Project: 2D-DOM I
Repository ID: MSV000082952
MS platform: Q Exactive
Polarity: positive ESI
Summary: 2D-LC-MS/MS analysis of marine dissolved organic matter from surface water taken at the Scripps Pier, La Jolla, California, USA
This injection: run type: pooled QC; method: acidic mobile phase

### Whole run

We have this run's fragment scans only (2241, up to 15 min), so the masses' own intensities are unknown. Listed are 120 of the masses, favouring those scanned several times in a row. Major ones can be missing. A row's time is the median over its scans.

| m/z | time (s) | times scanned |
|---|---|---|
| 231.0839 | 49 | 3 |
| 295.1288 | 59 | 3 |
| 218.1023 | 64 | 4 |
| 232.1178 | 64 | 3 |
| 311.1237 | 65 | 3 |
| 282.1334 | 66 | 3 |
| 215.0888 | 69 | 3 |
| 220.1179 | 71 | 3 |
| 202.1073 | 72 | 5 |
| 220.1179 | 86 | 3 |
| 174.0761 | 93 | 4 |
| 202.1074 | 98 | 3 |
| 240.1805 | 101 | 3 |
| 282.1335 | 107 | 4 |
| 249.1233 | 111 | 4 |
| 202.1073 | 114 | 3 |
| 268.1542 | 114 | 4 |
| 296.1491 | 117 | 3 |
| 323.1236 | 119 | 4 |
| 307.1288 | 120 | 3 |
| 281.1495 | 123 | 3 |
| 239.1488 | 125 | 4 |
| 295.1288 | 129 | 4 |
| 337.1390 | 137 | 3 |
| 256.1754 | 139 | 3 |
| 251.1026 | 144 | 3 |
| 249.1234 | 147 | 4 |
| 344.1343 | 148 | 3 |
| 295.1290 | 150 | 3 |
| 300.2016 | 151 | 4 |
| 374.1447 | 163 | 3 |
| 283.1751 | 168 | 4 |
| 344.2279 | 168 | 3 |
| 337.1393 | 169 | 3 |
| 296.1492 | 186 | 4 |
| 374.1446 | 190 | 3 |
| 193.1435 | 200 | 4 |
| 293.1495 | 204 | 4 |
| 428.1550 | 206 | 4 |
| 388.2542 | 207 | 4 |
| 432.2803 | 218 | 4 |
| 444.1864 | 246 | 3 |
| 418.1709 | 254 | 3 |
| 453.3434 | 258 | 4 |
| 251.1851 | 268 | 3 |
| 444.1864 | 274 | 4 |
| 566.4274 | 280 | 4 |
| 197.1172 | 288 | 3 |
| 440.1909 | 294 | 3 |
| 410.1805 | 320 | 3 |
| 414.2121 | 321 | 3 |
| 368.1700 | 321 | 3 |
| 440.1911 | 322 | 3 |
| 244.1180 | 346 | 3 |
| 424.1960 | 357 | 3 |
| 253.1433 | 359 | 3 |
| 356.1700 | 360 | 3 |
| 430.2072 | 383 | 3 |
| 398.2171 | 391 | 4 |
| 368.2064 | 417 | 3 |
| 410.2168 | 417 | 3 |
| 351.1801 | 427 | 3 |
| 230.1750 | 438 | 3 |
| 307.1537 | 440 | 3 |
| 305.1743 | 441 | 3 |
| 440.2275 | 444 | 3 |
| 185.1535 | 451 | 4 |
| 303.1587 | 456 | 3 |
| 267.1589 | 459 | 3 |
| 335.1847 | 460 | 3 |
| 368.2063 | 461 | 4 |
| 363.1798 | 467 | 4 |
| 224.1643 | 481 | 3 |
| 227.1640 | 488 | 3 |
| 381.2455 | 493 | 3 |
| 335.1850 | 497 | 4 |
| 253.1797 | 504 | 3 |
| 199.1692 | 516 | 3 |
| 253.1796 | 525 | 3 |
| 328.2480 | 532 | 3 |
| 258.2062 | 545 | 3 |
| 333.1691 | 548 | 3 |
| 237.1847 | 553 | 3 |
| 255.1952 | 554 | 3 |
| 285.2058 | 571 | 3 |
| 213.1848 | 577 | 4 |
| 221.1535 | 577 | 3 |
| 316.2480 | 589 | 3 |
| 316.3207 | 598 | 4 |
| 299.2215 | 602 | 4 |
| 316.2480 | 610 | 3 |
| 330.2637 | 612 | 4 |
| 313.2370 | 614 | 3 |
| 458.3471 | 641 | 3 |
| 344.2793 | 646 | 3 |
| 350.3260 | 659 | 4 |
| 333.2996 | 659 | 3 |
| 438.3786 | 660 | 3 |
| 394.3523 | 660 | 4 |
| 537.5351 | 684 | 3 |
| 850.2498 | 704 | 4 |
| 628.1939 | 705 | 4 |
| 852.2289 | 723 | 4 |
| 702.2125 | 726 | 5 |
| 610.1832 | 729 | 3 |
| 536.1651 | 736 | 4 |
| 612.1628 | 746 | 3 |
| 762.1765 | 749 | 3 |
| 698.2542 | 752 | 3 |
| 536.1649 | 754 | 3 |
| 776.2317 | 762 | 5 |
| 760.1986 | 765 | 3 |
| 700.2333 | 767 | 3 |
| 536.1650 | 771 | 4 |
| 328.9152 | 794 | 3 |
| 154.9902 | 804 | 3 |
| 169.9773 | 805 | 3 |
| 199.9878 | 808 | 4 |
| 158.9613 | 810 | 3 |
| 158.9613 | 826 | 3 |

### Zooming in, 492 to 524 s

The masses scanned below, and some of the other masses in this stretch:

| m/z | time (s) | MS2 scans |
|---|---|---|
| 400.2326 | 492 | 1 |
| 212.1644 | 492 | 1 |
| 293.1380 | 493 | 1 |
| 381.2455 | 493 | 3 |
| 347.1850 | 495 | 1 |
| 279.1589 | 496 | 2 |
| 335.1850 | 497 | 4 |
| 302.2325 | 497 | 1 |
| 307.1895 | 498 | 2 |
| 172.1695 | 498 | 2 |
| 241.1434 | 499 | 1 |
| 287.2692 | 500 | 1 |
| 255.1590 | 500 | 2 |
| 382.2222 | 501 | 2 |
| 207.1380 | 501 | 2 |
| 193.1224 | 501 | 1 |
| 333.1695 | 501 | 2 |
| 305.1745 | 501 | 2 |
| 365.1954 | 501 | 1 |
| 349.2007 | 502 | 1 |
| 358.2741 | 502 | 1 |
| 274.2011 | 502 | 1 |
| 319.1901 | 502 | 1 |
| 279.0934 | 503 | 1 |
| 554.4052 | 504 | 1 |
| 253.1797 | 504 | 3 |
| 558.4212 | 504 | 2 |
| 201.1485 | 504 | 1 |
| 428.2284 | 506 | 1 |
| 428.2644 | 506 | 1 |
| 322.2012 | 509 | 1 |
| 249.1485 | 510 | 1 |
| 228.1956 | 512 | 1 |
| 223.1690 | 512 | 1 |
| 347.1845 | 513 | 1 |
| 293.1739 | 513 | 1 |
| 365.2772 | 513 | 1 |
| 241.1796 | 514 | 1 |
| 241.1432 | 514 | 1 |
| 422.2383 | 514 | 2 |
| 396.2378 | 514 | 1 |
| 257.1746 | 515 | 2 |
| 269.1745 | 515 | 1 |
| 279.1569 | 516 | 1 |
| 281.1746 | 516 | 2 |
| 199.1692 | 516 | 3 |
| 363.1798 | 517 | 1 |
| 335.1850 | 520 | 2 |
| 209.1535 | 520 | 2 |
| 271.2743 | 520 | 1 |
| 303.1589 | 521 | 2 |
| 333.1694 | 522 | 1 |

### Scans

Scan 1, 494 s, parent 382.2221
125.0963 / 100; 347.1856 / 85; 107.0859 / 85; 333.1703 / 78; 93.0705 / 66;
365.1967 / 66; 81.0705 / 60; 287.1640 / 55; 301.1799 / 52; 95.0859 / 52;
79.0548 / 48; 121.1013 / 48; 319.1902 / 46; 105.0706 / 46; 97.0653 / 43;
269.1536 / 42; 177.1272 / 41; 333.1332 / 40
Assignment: Likely formula C20H28O6 ([M+NH4]+, ion C20H32NO6+). Confidence 0.98.
Annotated peaks: 365.1967 C20H29O6+ loss of NH3 | 347.1856 C20H27O5+ loss of H2O + NH3 | 333.1703 C19H25O5+ | 319.1902 C19H27O4+ loss of CH5NO2 | 301.1799 C19H25O3+ | 287.1640 C18H23O3+ | 269.1536 C18H21O2+ | 177.1272 C12H17O+ | 125.0963 C8H13O+ | 121.1013 C9H13+ | 107.0859 C8H11+ | 105.0706 C8H9+ | 97.0653 C6H9O+ | 95.0859 C7H11+ | 93.0705 C7H9+ | 81.0705 C6H9+ | 79.0548 C6H7+

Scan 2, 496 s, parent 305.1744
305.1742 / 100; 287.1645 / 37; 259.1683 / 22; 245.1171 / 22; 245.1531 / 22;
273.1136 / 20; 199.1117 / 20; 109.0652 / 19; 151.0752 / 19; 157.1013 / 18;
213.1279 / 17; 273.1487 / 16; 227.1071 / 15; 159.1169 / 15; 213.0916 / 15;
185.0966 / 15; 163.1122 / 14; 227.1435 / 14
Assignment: The ion is C18H25O4+. Confidence 1.00.
Annotated peaks: 305.1742 C18H25O4+ precursor | 287.1645 C18H23O3+ loss of H2O | 273.1487 C17H21O3+ loss of CH4O | 245.1171 C15H17O3+ loss of C3H8O | 227.1435 C16H19O+ loss of C2H6O3 | 227.1071 C15H15O2+ | 213.1279 C15H17O+ loss of C3H8O3 | 199.1117 C14H15O+ | 185.0966 C13H13O+ | 163.1122 C11H15O+ | 159.1169 C12H15+ | 157.1013 C12H13+ | 151.0752 C9H11O2+ | 109.0652 C7H9O+

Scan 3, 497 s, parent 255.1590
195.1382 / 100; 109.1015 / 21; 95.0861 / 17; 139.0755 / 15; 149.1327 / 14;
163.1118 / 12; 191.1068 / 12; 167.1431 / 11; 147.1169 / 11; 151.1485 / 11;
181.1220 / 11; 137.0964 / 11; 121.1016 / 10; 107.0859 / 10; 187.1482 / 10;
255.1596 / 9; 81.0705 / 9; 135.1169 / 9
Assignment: The ion is C14H23O4+. Confidence 0.99.
Annotated peaks: 255.1596 C14H23O4+ precursor | 195.1382 C12H19O2+ loss of C2H4O2 | 191.1068 C12H15O2+ | 181.1220 C11H17O2+ loss of C3H6O2 | 167.1431 C11H19O+ loss of C3H4O3 | 163.1118 C11H15O+ loss of C3H8O3 | 151.1485 C11H19+ | 149.1327 C11H17+ | 147.1169 C11H15+ | 139.0755 C8H11O2+ | 137.0964 C9H13O+ | 135.1169 C10H15+ | 121.1016 C9H13+ | 109.1015 C8H13+ | 107.0859 C8H11+ | 95.0861 C7H11+ | 81.0705 C6H9+

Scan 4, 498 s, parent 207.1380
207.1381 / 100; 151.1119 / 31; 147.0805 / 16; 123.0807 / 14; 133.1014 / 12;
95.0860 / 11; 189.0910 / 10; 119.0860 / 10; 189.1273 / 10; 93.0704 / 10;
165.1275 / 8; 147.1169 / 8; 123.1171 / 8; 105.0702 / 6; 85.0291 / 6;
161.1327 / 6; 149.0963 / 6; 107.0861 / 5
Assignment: The ion is C13H19O2+. Confidence 1.00.
Annotated peaks: 207.1381 C13H19O2+ precursor | 189.1273 C13H17O+ loss of H2O | 165.1275 C11H17O+ loss of C2H2O | 161.1327 C12H17+ loss of CH2O2 | 151.1119 C10H15O+ loss of C3H4O | 149.0963 C10H13O+ loss of C3H6O | 147.1169 C11H15+ loss of C2H4O2 | 147.0805 C10H11O+ loss of C3H8O | 133.1014 C10H13+ loss of C3H6O2 | 123.1171 C9H15+ loss of C4H4O2 | 123.0807 C8H11O+ loss of C5H8O | 119.0860 C9H11+ loss of C4H8O2 | 107.0861 C8H11+ | 105.0702 C8H9+ | 95.0860 C7H11+ | 93.0704 C7H9+ | 85.0291 C4H5O2+

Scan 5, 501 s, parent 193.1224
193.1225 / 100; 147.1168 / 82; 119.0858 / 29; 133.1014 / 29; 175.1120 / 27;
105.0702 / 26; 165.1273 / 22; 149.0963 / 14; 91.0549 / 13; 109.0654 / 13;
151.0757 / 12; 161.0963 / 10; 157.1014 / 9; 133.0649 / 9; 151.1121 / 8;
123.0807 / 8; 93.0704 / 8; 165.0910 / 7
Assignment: The ion is C12H17O2+. Confidence 1.00.
Annotated peaks: 193.1225 C12H17O2+ precursor | 175.1120 C12H15O+ loss of H2O | 165.1273 C11H17O+ loss of CO | 165.0910 C10H13O2+ loss of C2H4 | 161.0963 C11H13O+ loss of CH4O | 157.1014 C12H13+ loss of 2 H2O | 151.1121 C10H15O+ loss of C2H2O | 151.0757 C9H11O2+ loss of C3H6 | 149.0963 C10H13O+ loss of C2H4O | 147.1168 C11H15+ loss of CH2O2 | 133.1014 C10H13+ loss of C2H4O2 | 133.0649 C9H9O+ loss of C3H8O | 123.0807 C8H11O+ loss of C4H6O | 119.0858 C9H11+ loss of C3H6O2 | 109.0654 C7H9O+ loss of C5H8O | 105.0702 C8H9+ loss of C4H8O2 | 93.0704 C7H9+ | 91.0549 C7H7+

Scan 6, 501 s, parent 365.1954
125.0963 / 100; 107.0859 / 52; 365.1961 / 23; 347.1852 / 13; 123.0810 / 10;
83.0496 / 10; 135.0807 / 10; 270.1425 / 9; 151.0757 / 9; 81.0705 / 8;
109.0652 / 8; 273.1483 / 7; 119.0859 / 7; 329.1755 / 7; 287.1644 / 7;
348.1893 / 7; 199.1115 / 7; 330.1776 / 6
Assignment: Comes out with scan 1, and the two masses fit one molecule, C20H28O6, as [M+NH4]+ there and [M+H]+ here. So this ion is probably C20H29O6+.
Annotated peaks: 365.1961 C20H29O6+ precursor | 347.1852 C20H27O5+ loss of H2O | 329.1755 C20H25O4+ loss of 2 H2O | 287.1644 C18H23O3+ loss of C2H6O3 | 273.1483 C17H21O3+ loss of C3H8O3 | 199.1115 C14H15O+ | 151.0757 C9H11O2+ | 135.0807 C9H11O+ | 125.0963 C8H13O+ | 123.0810 C8H11O+ | 119.0859 C9H11+ | 109.0652 C7H9O+ | 107.0859 C8H11+ | 83.0496 C5H7O+ | 81.0705 C6H9+

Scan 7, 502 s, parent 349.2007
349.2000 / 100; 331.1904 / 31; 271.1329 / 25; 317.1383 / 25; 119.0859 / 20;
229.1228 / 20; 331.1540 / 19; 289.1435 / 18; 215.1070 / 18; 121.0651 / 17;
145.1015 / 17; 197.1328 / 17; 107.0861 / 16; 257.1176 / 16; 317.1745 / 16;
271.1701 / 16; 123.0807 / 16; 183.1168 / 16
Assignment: The ion is C20H29O5+. Confidence 1.00.
Annotated peaks: 349.2000 C20H29O5+ precursor | 331.1904 C20H27O4+ loss of H2O | 317.1745 C19H25O4+ loss of CH4O | 289.1435 C17H21O4+ loss of C3H8O | 271.1701 C18H23O2+ loss of C2H6O3 | 271.1329 C17H19O3+ | 229.1228 C15H17O2+ | 215.1070 C14H15O2+ | 197.1328 C15H17+ | 183.1168 C14H15+ | 145.1015 C11H13+ | 123.0807 C8H11O+ | 121.0651 C8H9O+ | 119.0859 C9H11+ | 107.0861 C8H11+

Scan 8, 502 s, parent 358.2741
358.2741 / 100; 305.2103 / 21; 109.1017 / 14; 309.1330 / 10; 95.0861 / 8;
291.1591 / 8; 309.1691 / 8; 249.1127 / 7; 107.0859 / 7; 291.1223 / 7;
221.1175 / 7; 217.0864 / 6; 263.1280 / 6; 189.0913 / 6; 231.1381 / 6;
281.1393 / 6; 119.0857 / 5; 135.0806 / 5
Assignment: By mass alone: 135.0806 C9H11O+, 119.0857 C9H11+, 109.1017 C8H13+, 107.0859 C8H11+, 95.0861 C7H11+.

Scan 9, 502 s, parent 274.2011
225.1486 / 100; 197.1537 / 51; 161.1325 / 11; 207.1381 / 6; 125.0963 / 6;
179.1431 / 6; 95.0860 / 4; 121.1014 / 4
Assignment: The ion is C14H28NO4+. Confidence 1.00.
Annotated peaks: 225.1486 C13H21O3+ | 207.1381 C13H19O2+ | 197.1537 C12H21O2+ loss of C2H7NO2 | 179.1431 C12H19O+ | 161.1325 C12H17+ | 125.0963 C8H13O+ | 121.1014 C9H13+ | 95.0860 C7H11+

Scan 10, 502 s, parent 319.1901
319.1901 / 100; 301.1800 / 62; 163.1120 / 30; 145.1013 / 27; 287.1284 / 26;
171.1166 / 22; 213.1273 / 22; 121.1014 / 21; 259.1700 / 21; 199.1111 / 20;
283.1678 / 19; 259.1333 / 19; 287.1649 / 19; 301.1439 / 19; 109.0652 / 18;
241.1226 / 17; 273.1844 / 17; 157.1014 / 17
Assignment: The ion is C19H27O4+. Confidence 1.00.
Annotated peaks: 319.1901 C19H27O4+ precursor | 301.1800 C19H25O3+ loss of H2O | 287.1649 C18H23O3+ loss of CH4O | 259.1700 C17H23O2+ loss of C2H4O2 | 259.1333 C16H19O3+ loss of C3H8O | 241.1226 C16H17O2+ | 213.1273 C15H17O+ | 171.1166 C13H15+ | 163.1120 C11H15O+ | 157.1014 C12H13+ | 145.1013 C11H13+ | 121.1014 C9H13+ | 109.0652 C7H9O+

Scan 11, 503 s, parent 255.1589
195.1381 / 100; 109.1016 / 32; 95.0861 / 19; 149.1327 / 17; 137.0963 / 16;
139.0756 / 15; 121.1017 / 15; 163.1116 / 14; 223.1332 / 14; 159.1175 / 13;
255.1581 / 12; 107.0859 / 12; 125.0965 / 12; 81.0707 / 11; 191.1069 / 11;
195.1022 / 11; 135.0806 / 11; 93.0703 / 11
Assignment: The ion is C14H23O4+. This scan alone may not settle the call. Confidence 0.96.
Annotated peaks: 255.1581 C14H23O4+ precursor | 223.1332 C13H19O3+ loss of CH4O | 195.1381 C12H19O2+ loss of C2H4O2 | 195.1022 C11H15O3+ loss of C3H8O | 191.1069 C12H15O2+ | 163.1116 C11H15O+ loss of C3H8O3 | 159.1175 C12H15+ | 149.1327 C11H17+ | 139.0756 C8H11O2+ | 137.0963 C9H13O+ | 135.0806 C9H11O+ | 125.0965 C8H13O+ | 121.1017 C9H13+ | 109.1016 C8H13+ | 107.0859 C8H11+ | 95.0861 C7H11+ | 93.0703 C7H9+ | 81.0707 C6H9+

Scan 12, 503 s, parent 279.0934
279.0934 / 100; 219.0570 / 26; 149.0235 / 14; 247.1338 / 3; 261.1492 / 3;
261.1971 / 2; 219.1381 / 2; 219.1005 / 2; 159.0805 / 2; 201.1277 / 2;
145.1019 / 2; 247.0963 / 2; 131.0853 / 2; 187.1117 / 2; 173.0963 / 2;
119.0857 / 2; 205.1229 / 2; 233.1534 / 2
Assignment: Best ion formula, uncertain: C18H16OP+. This scan alone may not settle the call.

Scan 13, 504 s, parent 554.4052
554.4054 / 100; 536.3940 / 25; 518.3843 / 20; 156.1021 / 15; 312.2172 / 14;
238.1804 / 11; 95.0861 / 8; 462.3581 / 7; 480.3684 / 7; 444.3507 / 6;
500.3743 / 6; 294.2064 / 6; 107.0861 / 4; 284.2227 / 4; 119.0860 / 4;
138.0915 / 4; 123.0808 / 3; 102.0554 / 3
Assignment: Likely formula C31H55NO7 ([M+H]+, ion C31H56NO7+). Confidence 0.88.
Annotated peaks: 554.4054 C31H56NO7+ precursor | 536.3940 C31H54NO6+ loss of H2O | 518.3843 C31H52NO5+ loss of 2 H2O | 500.3743 C31H50NO4+ loss of 3 H2O | 480.3684 C28H50NO5+ loss of C3H6O2 | 462.3581 C28H48NO4+ loss of C3H8O3 | 312.2172 C17H30NO4+ | 294.2064 C17H28NO3+ | 284.2227 C16H30NO3+ | 238.1804 C14H24NO2+ | 156.1021 C8H14NO2+ | 138.0915 C8H12NO+ | 123.0808 C8H11O+ | 119.0860 C9H11+ | 107.0861 C8H11+ | 102.0554 C4H8NO2+ | 95.0861 C7H11+

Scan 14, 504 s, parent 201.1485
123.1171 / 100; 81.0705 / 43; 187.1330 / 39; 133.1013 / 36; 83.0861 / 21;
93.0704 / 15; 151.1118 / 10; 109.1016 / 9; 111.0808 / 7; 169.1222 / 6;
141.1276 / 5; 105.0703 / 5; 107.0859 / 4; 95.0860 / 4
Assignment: The ion is C11H21O3+. Confidence 1.00.
Annotated peaks: 187.1330 C10H19O3+ loss of CH2 | 169.1222 C10H17O2+ loss of CH4O | 151.1118 C10H15O+ | 141.1276 C9H17O+ loss of C2H4O2 | 133.1013 C10H13+ | 123.1171 C9H15+ loss of C2H6O3 | 111.0808 C7H11O+ loss of C4H10O2 | 109.1016 C8H13+ loss of C3H8O3 | 107.0859 C8H11+ | 105.0703 C8H9+ | 95.0860 C7H11+ | 93.0704 C7H9+ | 83.0861 C6H11+ | 81.0705 C6H9+

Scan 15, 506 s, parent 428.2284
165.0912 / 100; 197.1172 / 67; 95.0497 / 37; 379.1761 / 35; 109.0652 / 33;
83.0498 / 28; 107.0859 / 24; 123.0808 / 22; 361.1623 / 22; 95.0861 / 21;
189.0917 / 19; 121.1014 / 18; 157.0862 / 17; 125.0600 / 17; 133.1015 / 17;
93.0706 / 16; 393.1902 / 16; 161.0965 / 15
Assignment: Likely formula C21H30O8 ([M+NH4]+, ion C21H34NO8+). Confidence 0.95.
Annotated peaks: 393.1902 C21H29O7+ loss of H2O + NH3 | 379.1761 C20H27O7+ | 197.1172 C11H17O3+ | 189.0917 C12H13O2+ | 165.0912 C10H13O2+ | 161.0965 C11H13O+ | 157.0862 C8H13O3+ | 133.1015 C10H13+ | 125.0600 C7H9O2+ | 123.0808 C8H11O+ | 121.1014 C9H13+ | 109.0652 C7H9O+ | 107.0859 C8H11+ | 95.0861 C7H11+ | 95.0497 C6H7O+ | 93.0706 C7H9+ | 83.0498 C5H7O+

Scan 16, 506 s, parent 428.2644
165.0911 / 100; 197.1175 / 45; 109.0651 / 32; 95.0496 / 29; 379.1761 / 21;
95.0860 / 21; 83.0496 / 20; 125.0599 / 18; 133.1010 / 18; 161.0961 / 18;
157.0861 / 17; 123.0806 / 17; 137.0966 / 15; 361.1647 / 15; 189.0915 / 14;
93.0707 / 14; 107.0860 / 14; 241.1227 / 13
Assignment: Likely formula C22H37NO7 ([M+H]+, ion C22H38NO7+). Confidence 0.85.
Annotated peaks: 197.1175 C11H17O3+ | 189.0915 C12H13O2+ | 165.0911 C10H13O2+ | 161.0961 C11H13O+ | 157.0861 C8H13O3+ | 137.0966 C9H13O+ | 133.1010 C10H13+ | 125.0599 C7H9O2+ | 123.0806 C8H11O+ | 109.0651 C7H9O+ | 107.0860 C8H11+ | 95.0860 C7H11+ | 95.0496 C6H7O+ | 93.0707 C7H9+ | 83.0496 C5H7O+

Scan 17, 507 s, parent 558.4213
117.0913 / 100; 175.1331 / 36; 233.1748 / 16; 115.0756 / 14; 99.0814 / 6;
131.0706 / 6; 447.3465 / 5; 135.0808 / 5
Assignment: Tentatively PPG (9), CC(O)COC(C)COC(C)COC(C)COC(C)COC(C)COC(C)COC(C)COC(C)CO (C27H56O10, [M+NH4]+). Confidence 0.65. Class: Organooxygen compounds.
Annotated peaks: 233.1748 C12H25O4+ | 175.1331 C9H19O3+ | 135.0808 C9H11O+ | 131.0706 C6H11O3+ | 117.0913 C6H13O2+ | 115.0756 C6H11O2+ | 99.0814 C6H11O+
Chance of each structure for C27H56O10 [M+NH4]+: 0.65 PPG (9), CC(O)COC(C)COC(C)COC(C)COC(C)COC(C)COC(C)COC(C)COC(C)CO | 0.35 something else

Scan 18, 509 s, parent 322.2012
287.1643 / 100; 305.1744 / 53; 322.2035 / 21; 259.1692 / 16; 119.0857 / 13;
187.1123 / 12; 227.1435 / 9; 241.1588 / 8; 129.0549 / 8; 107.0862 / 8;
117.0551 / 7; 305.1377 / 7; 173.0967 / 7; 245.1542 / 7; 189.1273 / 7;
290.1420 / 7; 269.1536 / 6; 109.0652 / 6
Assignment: Likely formula C18H24O4 ([M+NH4]+, ion C18H28NO4+). Confidence 0.95.
Annotated peaks: 322.2035 C18H28NO4+ precursor | 305.1744 C18H25O4+ loss of NH3 | 287.1643 C18H23O3+ loss of H2O + NH3 | 269.1536 C18H21O2+ loss of 2 H2O + NH3 | 259.1692 C17H23O2+ loss of CH5NO2 | 245.1542 C16H21O2+ loss of C2H7NO2 | 241.1588 C17H21O+ | 227.1435 C16H19O+ | 189.1273 C13H17O+ | 187.1123 C13H15O+ | 173.0967 C12H13O+ | 129.0549 C6H9O3+ | 119.0857 C9H11+ | 117.0551 C5H9O3+ | 109.0652 C7H9O+ | 107.0862 C8H11+
Chance of each structure for C18H24O4 [M+NH4]+: 0.14 CC1=CC(=O)C(C)(CCC(=O)O)C2C3CC4CC12CC4(C)O3 | 0.13 CC(C=CC1(O)C(C)=C(C2CC2)C(=O)CC1(C)C)=CC(=O)O | 0.06 C=CCC1=C(C)C(O)(C=CC(C)=CC(=O)O)C(C)(C)CC1=O | 0.06 CC12CCC34CC3(CC(=O)O)C(=O)CCC4C1(C)CCC2=O | 0.61 something else

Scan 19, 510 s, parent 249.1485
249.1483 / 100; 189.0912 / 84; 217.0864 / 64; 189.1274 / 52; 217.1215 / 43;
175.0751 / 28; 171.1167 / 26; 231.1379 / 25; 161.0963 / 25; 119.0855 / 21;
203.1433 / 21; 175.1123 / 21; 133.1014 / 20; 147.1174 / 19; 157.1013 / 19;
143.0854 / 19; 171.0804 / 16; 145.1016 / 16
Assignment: The ion is C15H21O3+. Confidence 1.00.
Annotated peaks: 249.1483 C15H21O3+ precursor | 231.1379 C15H19O2+ loss of H2O | 203.1433 C14H19O+ loss of CH2O2 | 189.1274 C13H17O+ loss of C2H4O2 | 189.0912 C12H13O2+ loss of C3H8O | 175.1123 C12H15O+ loss of C3H6O2 | 175.0751 C11H11O2+ loss of C4H10O | 171.1167 C13H15+ loss of C2H6O3 | 171.0804 C12H11O+ | 161.0963 C11H13O+ loss of C4H8O2 | 157.1013 C12H13+ loss of C3H8O3 | 147.1174 C11H15+ | 145.1016 C11H13+ | 143.0854 C11H11+ | 133.1014 C10H13+ | 119.0855 C9H11+

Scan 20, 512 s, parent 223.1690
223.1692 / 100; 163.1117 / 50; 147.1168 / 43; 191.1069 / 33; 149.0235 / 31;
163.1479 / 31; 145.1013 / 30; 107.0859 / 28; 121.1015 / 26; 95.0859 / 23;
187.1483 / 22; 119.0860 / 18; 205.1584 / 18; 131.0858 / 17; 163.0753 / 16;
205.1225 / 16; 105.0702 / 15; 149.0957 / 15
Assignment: The ion is C14H23O2+. Confidence 1.00.
Annotated peaks: 223.1692 C14H23O2+ precursor | 205.1584 C14H21O+ loss of H2O | 187.1483 C14H19+ loss of 2 H2O | 163.1479 C12H19+ loss of C2H4O2 | 163.1117 C11H15O+ loss of C3H8O | 149.0957 C10H13O+ loss of C4H10O | 147.1168 C11H15+ loss of C3H8O2 | 145.1013 C11H13+ | 121.1015 C9H13+ | 119.0860 C9H11+ | 107.0859 C8H11+ | 105.0702 C8H9+ | 95.0859 C7H11+

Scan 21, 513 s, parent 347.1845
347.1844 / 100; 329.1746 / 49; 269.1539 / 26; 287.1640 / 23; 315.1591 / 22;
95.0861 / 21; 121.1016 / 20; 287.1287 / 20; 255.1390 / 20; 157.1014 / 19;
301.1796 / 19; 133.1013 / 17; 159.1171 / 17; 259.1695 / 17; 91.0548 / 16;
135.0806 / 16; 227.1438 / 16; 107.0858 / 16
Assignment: The ion is C20H27O5+. Confidence 0.99.
Annotated peaks: 347.1844 C20H27O5+ precursor | 329.1746 C20H25O4+ loss of H2O | 315.1591 C19H23O4+ loss of CH4O | 301.1796 C19H25O3+ loss of CH2O2 | 287.1640 C18H23O3+ loss of C2H4O2 | 287.1287 C17H19O4+ loss of C3H8O | 269.1539 C18H21O2+ loss of C2H6O3 | 259.1695 C17H23O2+ loss of C3H4O3 | 255.1390 C17H19O2+ loss of C3H8O3 | 227.1438 C16H19O+ | 159.1171 C12H15+ | 157.1014 C12H13+ | 135.0806 C9H11O+ | 133.1013 C10H13+ | 121.1016 C9H13+ | 107.0858 C8H11+ | 95.0861 C7H11+ | 91.0548 C7H7+

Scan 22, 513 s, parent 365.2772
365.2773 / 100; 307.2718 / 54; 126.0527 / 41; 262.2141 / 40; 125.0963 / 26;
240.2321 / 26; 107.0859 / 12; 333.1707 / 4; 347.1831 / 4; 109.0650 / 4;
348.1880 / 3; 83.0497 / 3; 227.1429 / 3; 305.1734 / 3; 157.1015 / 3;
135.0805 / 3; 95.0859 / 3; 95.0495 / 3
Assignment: [M+Na]+ of C19H38N2O3; probably Lauramidopropyl betaine, CCCCCCCCCCCC(=O)NCCC[N+](C)(C)CC(=O)[O-] or a near isomer. Confidence 0.88. Class: Carboxylic acids and derivatives.
Annotated peaks: 365.2773 C19H38N2NaO3+ precursor | 307.2718 C17H36N2NaO+ loss of C2H2O2 | 262.2141 C15H29NNaO+ | 240.2321 C15H30NO+ | 157.1015 C12H13+ | 135.0805 C9H11O+ | 126.0527 C4H9NNaO2+ | 125.0963 C8H13O+ | 109.0650 C7H9O+ | 107.0859 C8H11+ | 95.0859 C7H11+ | 95.0495 C6H7O+ | 83.0497 C5H7O+

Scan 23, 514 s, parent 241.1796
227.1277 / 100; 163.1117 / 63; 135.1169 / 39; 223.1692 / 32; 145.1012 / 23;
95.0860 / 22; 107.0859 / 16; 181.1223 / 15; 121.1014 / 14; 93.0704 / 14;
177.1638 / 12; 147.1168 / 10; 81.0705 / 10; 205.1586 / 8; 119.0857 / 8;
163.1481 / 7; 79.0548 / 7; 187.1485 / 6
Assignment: Likely formula C14H24O3 ([M+H]+, ion C14H25O3+). Confidence 0.72.
Annotated peaks: 223.1692 C14H23O2+ loss of H2O | 205.1586 C14H21O+ loss of 2 H2O | 187.1485 C14H19+ loss of 3 H2O | 181.1223 C11H17O2+ loss of C3H8O | 177.1638 C13H21+ loss of CH2O2 + H2O | 163.1481 C12H19+ loss of C2H6O3 | 163.1117 C11H15O+ | 147.1168 C11H15+ | 145.1012 C11H13+ | 135.1169 C10H15+ | 121.1014 C9H13+ | 119.0857 C9H11+ | 107.0859 C8H11+ | 95.0860 C7H11+ | 93.0704 C7H9+ | 81.0705 C6H9+ | 79.0548 C6H7+

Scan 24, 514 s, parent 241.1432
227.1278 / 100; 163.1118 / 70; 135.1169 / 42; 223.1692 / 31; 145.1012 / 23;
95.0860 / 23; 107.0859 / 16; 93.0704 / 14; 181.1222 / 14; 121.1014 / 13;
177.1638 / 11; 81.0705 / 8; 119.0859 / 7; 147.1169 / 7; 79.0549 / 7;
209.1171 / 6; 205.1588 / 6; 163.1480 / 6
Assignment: Likely formula C13H20O4 ([M+H]+, ion C13H21O4+). Confidence 0.97.
Annotated peaks: 227.1278 C12H19O4+ loss of CH2 | 209.1171 C12H17O3+ loss of CH4O | 181.1222 C11H17O2+ loss of C2H4O2 | 163.1480 C12H19+ loss of CH2O4 | 163.1118 C11H15O+ loss of C2H6O3 | 147.1169 C11H15+ loss of C2H6O4 | 145.1012 C11H13+ | 135.1169 C10H15+ | 121.1014 C9H13+ | 119.0859 C9H11+ | 107.0859 C8H11+ | 95.0860 C7H11+ | 93.0704 C7H9+ | 81.0705 C6H9+ | 79.0549 C6H7+

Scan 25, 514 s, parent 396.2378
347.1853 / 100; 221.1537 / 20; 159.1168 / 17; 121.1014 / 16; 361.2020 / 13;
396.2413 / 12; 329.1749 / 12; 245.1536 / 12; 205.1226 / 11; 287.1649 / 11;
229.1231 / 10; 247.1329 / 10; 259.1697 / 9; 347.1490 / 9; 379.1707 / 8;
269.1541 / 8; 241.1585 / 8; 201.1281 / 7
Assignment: Likely formula C21H30O6 ([M+NH4]+, ion C21H34NO6+). Confidence 0.97.
Annotated peaks: 396.2413 C21H34NO6+ precursor | 361.2020 C21H29O5+ loss of H2O + NH3 | 347.1853 C20H27O5+ | 329.1749 C20H25O4+ | 287.1649 C18H23O3+ | 269.1541 C18H21O2+ | 259.1697 C17H23O2+ | 247.1329 C15H19O3+ | 245.1536 C16H21O2+ | 221.1537 C14H21O2+ | 205.1226 C13H17O2+ | 201.1281 C14H17O+ | 159.1168 C12H15+ | 121.1014 C9H13+

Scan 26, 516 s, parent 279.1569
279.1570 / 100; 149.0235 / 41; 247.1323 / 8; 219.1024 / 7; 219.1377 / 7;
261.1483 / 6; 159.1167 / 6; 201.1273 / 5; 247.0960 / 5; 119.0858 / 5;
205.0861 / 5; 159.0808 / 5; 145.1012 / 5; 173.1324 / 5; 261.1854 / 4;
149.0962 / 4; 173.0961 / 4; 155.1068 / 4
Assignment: Precursor loses CH4O to 247.1323. By mass alone: 155.1068 C9H15O2+.

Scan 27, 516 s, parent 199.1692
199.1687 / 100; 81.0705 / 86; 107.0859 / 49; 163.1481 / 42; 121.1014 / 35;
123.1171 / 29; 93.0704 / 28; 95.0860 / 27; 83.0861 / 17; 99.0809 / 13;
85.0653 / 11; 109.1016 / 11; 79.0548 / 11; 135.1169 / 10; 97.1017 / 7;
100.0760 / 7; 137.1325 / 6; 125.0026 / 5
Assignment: The ion is C12H23O2+. Confidence 1.00.
Annotated peaks: 199.1687 C12H23O2+ precursor | 163.1481 C12H19+ loss of 2 H2O | 137.1325 C10H17+ loss of C2H6O2 | 135.1169 C10H15+ | 123.1171 C9H15+ loss of C3H8O2 | 121.1014 C9H13+ | 109.1016 C8H13+ loss of C4H10O2 | 107.0859 C8H11+ | 99.0809 C6H11O+ | 97.1017 C7H13+ | 95.0860 C7H11+ | 93.0704 C7H9+ | 85.0653 C5H9O+ | 83.0861 C6H11+ | 81.0705 C6H9+ | 79.0548 C6H7+

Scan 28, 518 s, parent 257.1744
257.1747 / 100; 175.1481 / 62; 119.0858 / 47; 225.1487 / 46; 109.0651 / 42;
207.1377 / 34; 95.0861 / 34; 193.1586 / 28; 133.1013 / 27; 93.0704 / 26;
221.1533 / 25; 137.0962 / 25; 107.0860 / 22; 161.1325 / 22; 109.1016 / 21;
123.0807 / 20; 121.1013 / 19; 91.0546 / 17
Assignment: The ion is C14H25O4+. Confidence 1.00.
Annotated peaks: 257.1747 C14H25O4+ precursor | 225.1487 C13H21O3+ loss of CH4O | 221.1533 C14H21O2+ loss of 2 H2O | 207.1377 C13H19O2+ | 193.1586 C13H21O+ loss of CH2O2 + H2O | 175.1481 C13H19+ | 161.1325 C12H17+ | 137.0962 C9H13O+ | 133.1013 C10H13+ | 123.0807 C8H11O+ | 121.1013 C9H13+ | 119.0858 C9H11+ | 109.1016 C8H13+ | 109.0651 C7H9O+ | 107.0860 C8H11+ | 95.0861 C7H11+ | 93.0704 C7H9+ | 91.0546 C7H7+

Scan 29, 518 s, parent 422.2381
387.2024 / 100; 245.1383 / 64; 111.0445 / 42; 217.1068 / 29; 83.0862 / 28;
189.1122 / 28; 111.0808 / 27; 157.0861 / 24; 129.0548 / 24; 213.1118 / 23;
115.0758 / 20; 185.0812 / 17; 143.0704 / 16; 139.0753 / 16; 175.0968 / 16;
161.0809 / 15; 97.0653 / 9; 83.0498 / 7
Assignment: Likely formula C19H32O9 ([M+NH4]+, ion C19H36NO9+). Confidence 0.99.
Annotated peaks: 387.2024 C19H31O8+ loss of H2O + NH3 | 245.1383 C12H21O5+ | 217.1068 C10H17O5+ | 213.1118 C11H17O4+ | 189.1122 C9H17O4+ | 185.0812 C9H13O4+ | 175.0968 C8H15O4+ | 161.0809 C7H13O4+ | 157.0861 C8H13O3+ | 143.0704 C7H11O3+ | 139.0753 C8H11O2+ | 129.0548 C6H9O3+ | 115.0758 C6H11O2+ | 111.0808 C7H11O+ | 111.0445 C6H7O2+ | 97.0653 C6H9O+ | 83.0862 C6H11+ | 83.0498 C5H7O+

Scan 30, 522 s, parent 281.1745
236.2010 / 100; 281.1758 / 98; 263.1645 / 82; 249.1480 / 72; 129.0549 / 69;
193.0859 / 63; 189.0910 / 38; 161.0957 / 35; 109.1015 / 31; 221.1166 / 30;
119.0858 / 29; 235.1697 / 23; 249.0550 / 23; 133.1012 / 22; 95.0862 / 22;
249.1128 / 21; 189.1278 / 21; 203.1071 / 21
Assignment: The ion is C16H25O4+. Confidence 1.00.
Annotated peaks: 281.1758 C16H25O4+ precursor | 263.1645 C16H23O3+ loss of H2O | 235.1697 C15H23O2+ loss of CH2O2 | 203.1071 C13H15O2+ | 193.0859 C11H13O3+ loss of C5H12O | 189.1278 C13H17O+ loss of C3H8O3 | 161.0957 C11H13O+ | 133.1012 C10H13+ | 129.0549 C6H9O3+ | 119.0858 C9H11+ | 109.1015 C8H13+ | 95.0862 C7H11+

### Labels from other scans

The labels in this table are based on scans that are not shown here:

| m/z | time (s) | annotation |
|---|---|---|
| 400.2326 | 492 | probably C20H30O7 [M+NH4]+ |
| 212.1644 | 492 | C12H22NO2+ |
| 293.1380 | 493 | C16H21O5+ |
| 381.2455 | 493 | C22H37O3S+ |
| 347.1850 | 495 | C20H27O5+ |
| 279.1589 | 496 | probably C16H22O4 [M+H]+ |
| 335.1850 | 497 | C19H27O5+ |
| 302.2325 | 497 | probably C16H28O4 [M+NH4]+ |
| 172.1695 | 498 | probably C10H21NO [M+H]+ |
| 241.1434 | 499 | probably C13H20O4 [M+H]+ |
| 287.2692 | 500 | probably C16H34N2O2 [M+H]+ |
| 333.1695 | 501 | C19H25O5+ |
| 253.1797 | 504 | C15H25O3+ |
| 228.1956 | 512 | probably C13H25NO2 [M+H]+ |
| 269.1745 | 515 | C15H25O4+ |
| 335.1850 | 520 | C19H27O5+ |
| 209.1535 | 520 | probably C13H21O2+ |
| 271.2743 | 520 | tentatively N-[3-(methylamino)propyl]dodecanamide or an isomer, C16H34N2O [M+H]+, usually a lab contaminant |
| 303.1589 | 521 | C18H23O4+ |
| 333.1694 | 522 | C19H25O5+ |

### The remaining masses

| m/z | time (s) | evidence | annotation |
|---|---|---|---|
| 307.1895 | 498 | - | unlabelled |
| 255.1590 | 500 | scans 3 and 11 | C14H23O4+ |
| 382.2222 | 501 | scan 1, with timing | probably [M+NH4]+ of the molecule that gives 365.1954 (C20H28O6) |
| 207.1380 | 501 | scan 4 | C13H19O2+ |
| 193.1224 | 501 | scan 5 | C12H17O2+ |
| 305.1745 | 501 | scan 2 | C18H25O4+ |
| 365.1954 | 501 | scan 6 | probably C20H28O6 [M+H]+ |
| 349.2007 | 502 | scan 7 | C20H29O5+ |
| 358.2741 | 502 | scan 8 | unlabelled |
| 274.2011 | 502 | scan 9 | C14H28NO4+ |
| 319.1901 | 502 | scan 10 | C19H27O4+ |
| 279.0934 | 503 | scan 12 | tentatively C18H16OP+ |
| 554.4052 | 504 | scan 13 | probably C31H55NO7 [M+H]+ |
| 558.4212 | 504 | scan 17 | tentatively PPG (9), C27H56O10 [M+NH4]+, usually a lab contaminant |
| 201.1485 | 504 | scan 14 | C11H21O3+ |
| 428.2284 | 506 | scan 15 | probably C21H30O8 [M+NH4]+ |
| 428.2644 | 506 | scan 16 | probably C22H37NO7 [M+H]+ |
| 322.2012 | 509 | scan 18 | probably C18H24O4 [M+NH4]+ |
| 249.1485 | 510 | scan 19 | C15H21O3+ |
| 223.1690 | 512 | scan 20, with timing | probably [M+H-H2O]+ of the molecule that gives 241.1796 (C14H24O3) |
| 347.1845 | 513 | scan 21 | C20H27O5+ |
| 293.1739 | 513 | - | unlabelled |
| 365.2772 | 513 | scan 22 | likely Lauramidopropyl betaine or an isomer, C19H38N2O3 [M+Na]+, usually a lab contaminant |
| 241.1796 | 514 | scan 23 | probably C14H24O3 [M+H]+ |
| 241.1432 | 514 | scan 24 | probably C13H20O4 [M+H]+ |
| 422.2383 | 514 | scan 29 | probably C19H32O9 [M+NH4]+ |
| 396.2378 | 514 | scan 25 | probably C21H30O6 [M+NH4]+ |
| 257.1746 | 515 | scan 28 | C14H25O4+ |
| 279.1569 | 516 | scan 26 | unlabelled |
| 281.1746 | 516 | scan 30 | C16H25O4+ |
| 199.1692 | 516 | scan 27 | C12H23O2+ |
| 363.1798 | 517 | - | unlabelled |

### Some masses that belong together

- At 501 s, 2 masses probably come from one molecule, C20H28O6: 365.1954 [M+H]+ and 382.2222 [M+NH4]+.
- At 514 s, 2 masses probably come from one molecule, C14H24O3: 241.1796 [M+H]+ and 223.1690 [M+H-H2O]+.